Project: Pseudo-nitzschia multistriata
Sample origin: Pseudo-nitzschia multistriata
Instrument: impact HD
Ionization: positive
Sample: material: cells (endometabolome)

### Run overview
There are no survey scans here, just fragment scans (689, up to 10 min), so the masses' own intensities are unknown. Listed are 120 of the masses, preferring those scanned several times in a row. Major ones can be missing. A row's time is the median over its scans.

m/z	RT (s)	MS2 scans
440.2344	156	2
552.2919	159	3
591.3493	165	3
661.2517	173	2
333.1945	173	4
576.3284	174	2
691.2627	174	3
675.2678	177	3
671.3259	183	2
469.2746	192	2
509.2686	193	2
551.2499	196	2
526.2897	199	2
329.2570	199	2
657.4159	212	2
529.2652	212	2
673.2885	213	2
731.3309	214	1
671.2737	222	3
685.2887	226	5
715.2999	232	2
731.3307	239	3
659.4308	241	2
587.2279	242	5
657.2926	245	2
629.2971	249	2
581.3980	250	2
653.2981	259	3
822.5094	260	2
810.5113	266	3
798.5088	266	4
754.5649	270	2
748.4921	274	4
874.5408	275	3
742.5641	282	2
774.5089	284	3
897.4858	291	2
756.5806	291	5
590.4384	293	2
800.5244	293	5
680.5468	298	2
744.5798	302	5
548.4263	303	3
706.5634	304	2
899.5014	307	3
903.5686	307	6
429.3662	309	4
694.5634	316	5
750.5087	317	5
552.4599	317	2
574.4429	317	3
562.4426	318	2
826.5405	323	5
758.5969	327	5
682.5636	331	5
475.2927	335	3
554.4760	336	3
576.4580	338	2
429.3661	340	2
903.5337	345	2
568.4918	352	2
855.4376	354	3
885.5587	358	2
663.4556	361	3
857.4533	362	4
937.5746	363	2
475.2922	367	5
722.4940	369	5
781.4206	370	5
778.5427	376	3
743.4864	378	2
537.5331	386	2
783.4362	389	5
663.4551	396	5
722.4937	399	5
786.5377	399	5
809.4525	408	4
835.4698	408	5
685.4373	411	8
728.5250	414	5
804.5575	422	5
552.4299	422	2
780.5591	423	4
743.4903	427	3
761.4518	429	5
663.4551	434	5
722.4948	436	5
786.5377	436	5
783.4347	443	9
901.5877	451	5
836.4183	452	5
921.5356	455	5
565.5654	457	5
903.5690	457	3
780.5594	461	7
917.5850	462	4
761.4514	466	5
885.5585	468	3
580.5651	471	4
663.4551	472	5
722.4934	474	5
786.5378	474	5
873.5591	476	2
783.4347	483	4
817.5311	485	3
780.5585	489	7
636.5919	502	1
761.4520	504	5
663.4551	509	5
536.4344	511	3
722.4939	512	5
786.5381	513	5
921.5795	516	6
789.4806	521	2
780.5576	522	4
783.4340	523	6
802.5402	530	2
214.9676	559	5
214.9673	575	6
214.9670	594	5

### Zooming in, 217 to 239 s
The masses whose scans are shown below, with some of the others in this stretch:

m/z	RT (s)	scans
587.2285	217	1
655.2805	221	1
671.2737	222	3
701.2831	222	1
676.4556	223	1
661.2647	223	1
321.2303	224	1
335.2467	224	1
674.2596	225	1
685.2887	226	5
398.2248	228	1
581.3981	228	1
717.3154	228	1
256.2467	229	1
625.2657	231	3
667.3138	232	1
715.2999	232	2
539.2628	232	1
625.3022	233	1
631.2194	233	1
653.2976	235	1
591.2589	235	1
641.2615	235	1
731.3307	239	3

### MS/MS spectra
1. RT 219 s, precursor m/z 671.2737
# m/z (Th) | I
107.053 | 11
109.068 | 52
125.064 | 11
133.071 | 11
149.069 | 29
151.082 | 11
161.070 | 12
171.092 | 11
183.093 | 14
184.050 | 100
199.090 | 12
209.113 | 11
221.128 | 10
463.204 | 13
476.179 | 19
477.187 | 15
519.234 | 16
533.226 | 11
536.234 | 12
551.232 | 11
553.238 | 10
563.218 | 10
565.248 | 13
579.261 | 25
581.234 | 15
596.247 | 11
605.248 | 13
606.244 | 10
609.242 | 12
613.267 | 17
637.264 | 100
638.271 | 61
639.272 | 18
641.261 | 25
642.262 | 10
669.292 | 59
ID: Precursor loses CH2O to 641.261. By mass alone: 171.092 C11H11N2+.

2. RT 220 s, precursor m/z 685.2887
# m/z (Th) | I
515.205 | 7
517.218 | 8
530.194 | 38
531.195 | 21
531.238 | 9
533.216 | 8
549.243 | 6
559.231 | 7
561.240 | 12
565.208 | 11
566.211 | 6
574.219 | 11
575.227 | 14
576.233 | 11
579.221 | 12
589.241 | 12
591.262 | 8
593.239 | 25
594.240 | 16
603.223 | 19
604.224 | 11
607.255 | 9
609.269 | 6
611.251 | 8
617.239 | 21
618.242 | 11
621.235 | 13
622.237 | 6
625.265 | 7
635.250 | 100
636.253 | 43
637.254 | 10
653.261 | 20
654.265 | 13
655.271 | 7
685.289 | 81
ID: Ion C37H41N4O9+, likely [M+H]+ of C37H40N4O9; structure open.
Peak formulas, by exact mass:
- 517.218 C26H33N2O9+
- 533.216 C31H33O8+
- 565.208 C32H29N4O6+
- 574.219 C31H32N3O8+
- 576.233 C31H34N3O8+
- 579.221 C30H33N3O9+•
- 593.239 C34H33N4O6+
- 603.223 C35H31N4O6+
- 607.255 C35H35N4O6+
- 611.251 C34H35N4O7+
- 617.239 C36H33N4O6+
- 621.235 C35H33N4O7+
- 625.265 C35H37N4O7+
- 635.250 C36H35N4O7+
- 653.261 C36H37N4O8+
- 685.289 C37H41N4O9+ precursor

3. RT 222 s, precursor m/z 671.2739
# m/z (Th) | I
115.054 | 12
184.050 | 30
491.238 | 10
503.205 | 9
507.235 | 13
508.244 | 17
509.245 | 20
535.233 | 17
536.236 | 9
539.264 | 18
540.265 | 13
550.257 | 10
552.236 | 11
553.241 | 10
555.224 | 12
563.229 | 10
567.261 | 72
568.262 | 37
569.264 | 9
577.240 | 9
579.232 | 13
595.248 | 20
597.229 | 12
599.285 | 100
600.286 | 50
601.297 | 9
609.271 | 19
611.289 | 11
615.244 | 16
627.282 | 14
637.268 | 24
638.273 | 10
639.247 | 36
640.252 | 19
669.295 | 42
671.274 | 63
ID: Precursor loses CH4O to 639.247, CO2 to 627.282. By mass alone: 115.054 C9H7+.

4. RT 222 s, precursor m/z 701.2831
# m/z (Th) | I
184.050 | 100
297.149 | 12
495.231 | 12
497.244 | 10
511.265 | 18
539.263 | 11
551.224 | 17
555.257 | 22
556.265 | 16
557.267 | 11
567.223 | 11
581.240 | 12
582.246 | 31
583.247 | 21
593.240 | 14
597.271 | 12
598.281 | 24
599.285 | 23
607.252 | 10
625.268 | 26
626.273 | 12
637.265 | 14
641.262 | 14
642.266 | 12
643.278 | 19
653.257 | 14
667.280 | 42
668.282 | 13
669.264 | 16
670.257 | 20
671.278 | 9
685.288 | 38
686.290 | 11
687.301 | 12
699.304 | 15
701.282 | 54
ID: Precursor loses C2H4O2 to 641.262, CH2O2 + H2O to 637.265.

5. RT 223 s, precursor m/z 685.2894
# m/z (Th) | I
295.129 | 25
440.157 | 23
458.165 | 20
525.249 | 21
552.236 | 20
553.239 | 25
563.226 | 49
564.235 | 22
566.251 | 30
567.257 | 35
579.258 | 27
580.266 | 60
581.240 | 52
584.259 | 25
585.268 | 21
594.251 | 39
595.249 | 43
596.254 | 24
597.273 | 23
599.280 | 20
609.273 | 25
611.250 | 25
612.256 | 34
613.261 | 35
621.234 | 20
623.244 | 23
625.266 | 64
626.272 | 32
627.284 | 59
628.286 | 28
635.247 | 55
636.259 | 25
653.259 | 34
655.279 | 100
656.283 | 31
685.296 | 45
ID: Ion C37H41N4O9+, likely [M+H]+ of C37H40N4O9; structure open. A better scan would help confirm this.
Peak formulas, by exact mass:
- 295.129 C14H19N2O5+
- 440.157 C23H24N2O7+•
- 564.235 C30H34N3O8+
- 566.251 C30H36N3O8+
- 580.266 C31H38N3O8+
- 581.240 C33H33N4O6+
- 594.251 C36H36NO7+
- 596.254 C35H36N2O7+•
- 611.250 C34H35N4O7+
- 612.256 C34H36N4O7+•
- 621.234 C35H33N4O7+
- 625.266 C35H37N4O7+
- 626.272 C35H38N4O7+•
- 636.259 C36H36N4O7+•
- 653.259 C36H37N4O8+

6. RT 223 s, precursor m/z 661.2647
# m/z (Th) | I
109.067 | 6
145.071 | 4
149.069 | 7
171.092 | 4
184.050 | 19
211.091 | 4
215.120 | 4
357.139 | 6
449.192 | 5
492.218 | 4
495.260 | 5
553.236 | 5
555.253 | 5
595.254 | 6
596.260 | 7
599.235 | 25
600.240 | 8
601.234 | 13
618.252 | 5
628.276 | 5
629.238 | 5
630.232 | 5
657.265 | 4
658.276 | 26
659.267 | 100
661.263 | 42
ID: Tentative composition C36H38N4NaO7+. This ion alone may not settle the call.

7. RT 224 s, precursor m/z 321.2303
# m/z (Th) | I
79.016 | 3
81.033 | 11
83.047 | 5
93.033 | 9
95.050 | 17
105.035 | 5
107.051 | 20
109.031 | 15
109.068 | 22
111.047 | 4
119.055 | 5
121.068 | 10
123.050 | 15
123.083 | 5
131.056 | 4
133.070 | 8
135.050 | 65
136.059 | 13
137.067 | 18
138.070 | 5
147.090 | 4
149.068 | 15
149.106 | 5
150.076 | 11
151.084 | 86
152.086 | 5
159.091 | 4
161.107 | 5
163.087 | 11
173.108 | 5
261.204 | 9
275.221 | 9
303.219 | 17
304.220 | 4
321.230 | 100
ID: Precursor loses H2O to 303.219. By mass alone: 173.108 C11H13N2+, 161.107 C10H13N2+, 93.033 C6H5O+.

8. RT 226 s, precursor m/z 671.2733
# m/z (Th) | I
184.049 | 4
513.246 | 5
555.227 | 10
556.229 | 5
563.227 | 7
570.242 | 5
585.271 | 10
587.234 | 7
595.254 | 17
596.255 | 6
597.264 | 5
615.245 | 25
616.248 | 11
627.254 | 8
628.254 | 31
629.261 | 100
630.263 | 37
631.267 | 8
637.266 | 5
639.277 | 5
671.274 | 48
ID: Precursor loses C2H2O to 629.261, C3H2O3 to 585.271.

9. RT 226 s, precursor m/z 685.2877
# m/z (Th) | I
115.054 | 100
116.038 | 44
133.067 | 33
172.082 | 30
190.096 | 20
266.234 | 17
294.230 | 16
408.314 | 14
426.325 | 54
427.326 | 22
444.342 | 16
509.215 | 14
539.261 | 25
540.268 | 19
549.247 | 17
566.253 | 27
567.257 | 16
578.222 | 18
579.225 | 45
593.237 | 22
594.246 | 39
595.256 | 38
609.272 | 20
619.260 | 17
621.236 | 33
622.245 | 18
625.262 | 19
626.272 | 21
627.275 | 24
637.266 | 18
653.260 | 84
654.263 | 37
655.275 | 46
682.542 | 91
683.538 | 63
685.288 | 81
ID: Ion C37H41N4O9+, likely [M+H]+ of C37H40N4O9; structure open. A better scan would help confirm this.
Peak formulas, by exact mass:
- 115.054 C9H7+
- 116.038 C7H4N2+•
- 294.230 C17H30N2O2+•
- 539.261 C29H37N3O7+•
- 566.253 C35H36NO6+
- 567.257 C30H37N3O8+•
- 594.246 C31H36N3O9+
- 595.256 C34H35N4O6+
- 609.272 C35H37N4O6+
- 621.236 C35H33N4O7+
- 626.272 C35H38N4O7+•
- 637.266 C36H37N4O7+
- 653.260 C36H37N4O8+
- 655.275 C36H39N4O8+
- 685.288 C37H41N4O9+ precursor

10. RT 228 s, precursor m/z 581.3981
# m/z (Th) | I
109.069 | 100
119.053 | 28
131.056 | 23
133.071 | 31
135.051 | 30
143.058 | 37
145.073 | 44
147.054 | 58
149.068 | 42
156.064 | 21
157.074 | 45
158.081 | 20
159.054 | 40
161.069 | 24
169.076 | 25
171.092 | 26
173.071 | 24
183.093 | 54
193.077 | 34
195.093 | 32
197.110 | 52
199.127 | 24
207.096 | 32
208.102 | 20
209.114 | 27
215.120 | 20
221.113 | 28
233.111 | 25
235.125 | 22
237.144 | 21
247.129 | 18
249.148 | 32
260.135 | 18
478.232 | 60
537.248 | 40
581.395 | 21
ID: By mass alone: 171.092 C11H11N2+, 158.081 C7H12NO3+.

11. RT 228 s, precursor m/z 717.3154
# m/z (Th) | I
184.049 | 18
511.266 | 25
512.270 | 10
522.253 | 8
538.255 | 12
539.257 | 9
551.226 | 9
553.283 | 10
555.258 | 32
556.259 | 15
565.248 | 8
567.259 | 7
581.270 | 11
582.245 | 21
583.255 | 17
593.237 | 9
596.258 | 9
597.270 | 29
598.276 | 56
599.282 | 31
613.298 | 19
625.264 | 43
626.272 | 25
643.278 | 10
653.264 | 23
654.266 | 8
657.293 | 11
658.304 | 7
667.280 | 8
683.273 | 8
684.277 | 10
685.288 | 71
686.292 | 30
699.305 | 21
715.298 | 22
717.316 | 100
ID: Precursor loses CH4O to 685.288, C2H4O2 to 657.293.

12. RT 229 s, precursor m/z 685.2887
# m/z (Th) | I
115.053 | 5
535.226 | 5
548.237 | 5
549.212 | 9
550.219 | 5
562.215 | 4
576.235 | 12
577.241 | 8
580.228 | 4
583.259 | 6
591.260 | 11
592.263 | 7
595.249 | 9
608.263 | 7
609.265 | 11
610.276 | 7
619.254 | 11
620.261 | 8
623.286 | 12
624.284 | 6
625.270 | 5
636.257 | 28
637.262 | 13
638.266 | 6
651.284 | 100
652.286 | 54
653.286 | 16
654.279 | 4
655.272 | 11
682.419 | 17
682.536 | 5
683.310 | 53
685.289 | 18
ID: Tentative composition C37H41N4O9+. A better scan would help confirm this.

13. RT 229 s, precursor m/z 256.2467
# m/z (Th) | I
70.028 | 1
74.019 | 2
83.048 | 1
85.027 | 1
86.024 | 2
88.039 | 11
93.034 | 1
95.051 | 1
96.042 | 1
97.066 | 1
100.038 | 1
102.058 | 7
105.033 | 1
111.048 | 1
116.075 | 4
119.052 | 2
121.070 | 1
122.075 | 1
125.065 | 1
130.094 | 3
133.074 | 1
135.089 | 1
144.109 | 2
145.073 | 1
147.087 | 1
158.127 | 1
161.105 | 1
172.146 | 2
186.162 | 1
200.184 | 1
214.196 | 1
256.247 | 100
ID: No confident match or formula.

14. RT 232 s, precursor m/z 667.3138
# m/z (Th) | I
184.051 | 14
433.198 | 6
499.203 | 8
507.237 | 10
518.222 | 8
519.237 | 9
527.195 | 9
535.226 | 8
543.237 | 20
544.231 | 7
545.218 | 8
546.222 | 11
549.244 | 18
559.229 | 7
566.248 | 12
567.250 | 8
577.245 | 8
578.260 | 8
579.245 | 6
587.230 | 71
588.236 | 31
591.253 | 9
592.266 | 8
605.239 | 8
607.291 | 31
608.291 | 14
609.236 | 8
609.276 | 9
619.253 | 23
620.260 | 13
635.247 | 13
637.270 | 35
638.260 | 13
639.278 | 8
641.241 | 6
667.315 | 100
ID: Tentative composition C38H43N4O7+. A better scan would help confirm this.
Peak formulas, by exact mass:
- 433.198 C22H29N2O7+
- 518.222 C36H28N3O+
- 519.237 C31H35O7+
- 527.195 C31H29NO7+•
- 535.226 C36H29N3O2+•
- 545.218 C35H31NO5+•
- 546.222 C30H32N3O7+
- 559.229 C31H33N3O7+•
- 567.250 C34H35N2O6+
- 577.245 C34H33N4O5+
- 587.230 C35H31N4O5+
- 605.239 C35H33N4O6+
- 607.291 C36H39N4O5+
- 609.236 C34H33N4O7+
- 619.253 C36H35N4O6+
- 667.315 C38H43N4O7+ precursor

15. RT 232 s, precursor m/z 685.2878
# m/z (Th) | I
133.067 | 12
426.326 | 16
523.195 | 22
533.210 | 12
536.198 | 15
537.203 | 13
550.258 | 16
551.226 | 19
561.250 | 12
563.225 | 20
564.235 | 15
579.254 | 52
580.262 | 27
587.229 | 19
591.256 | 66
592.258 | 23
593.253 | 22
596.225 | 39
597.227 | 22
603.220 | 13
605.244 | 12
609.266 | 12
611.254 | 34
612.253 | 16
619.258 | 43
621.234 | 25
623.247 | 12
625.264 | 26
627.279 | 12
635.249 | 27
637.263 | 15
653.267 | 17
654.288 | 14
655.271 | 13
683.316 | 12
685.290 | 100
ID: Tentative composition C37H41N4O9+. A better scan would help confirm this.
Peak formulas, by exact mass:
- 523.195 C29H31O9+
- 533.210 C36H27N3O2+•
- 536.198 C35H26N3O3+
- 537.203 C32H29N2O6+
- 550.258 C35H36NO5+
- 563.225 C30H33N3O8+•
- 591.256 C32H37N3O8+•
- 593.253 C35H35N3O6+•
- 596.225 C33H32N4O7+•
- 597.227 C37H31N3O5+•
- 603.220 C32H33N3O9+•
- 621.234 C35H33N4O7+
- 625.264 C35H37N4O7+
- 635.249 C36H35N4O7+
- 685.290 C37H41N4O9+ precursor

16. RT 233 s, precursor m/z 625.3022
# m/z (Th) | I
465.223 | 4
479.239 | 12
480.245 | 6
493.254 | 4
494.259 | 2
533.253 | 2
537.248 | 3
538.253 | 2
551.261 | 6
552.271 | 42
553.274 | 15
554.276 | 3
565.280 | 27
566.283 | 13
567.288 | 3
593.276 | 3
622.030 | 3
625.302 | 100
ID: Tentative composition C36H41N4O6+. A better scan would help confirm this.

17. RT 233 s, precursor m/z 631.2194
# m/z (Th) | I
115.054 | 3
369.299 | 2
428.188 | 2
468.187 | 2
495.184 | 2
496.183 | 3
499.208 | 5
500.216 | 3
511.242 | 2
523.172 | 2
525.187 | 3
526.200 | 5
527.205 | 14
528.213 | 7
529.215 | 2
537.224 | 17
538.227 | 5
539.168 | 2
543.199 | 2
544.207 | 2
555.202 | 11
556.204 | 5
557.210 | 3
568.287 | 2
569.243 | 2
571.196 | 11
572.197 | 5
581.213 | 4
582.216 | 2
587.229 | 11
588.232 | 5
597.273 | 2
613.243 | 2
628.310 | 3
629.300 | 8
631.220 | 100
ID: Ion C36H31N4O7+, likely [M+H]+ of C36H30N4O7; structure open.

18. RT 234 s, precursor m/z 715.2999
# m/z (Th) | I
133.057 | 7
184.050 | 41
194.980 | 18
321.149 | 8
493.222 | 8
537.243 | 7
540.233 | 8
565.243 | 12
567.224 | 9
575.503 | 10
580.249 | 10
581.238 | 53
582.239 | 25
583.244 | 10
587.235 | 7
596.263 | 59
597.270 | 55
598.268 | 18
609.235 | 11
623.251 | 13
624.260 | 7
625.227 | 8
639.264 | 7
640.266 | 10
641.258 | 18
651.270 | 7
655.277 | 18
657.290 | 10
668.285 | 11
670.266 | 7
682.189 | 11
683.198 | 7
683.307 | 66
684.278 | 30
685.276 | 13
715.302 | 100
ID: Precursor loses C2H4O2 to 655.277, C2H5NO2 to 640.266.

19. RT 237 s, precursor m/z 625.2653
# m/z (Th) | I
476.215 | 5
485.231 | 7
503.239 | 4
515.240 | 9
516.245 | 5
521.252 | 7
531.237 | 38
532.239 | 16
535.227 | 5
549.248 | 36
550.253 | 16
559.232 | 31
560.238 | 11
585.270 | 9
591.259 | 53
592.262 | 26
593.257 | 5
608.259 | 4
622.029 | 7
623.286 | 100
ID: Tentative composition C35H37N4O7+. A better scan would help confirm this.

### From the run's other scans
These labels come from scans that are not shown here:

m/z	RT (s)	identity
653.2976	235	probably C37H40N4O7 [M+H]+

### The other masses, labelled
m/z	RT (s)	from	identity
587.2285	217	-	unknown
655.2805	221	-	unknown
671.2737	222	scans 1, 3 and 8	unknown
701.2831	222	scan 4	unknown
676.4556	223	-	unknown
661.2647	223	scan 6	tentatively C36H38N4NaO7+
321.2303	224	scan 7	unknown
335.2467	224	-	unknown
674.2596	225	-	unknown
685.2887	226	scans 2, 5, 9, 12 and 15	probably C37H40N4O9 [M+H]+
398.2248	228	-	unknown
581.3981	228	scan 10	unknown
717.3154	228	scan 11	unknown
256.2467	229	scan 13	unknown
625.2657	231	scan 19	tentatively C35H37N4O7+
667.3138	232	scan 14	tentatively C38H43N4O7+
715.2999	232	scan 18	unknown
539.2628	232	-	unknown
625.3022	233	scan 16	tentatively C36H41N4O6+
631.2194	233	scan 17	probably C36H30N4O7 [M+H]+
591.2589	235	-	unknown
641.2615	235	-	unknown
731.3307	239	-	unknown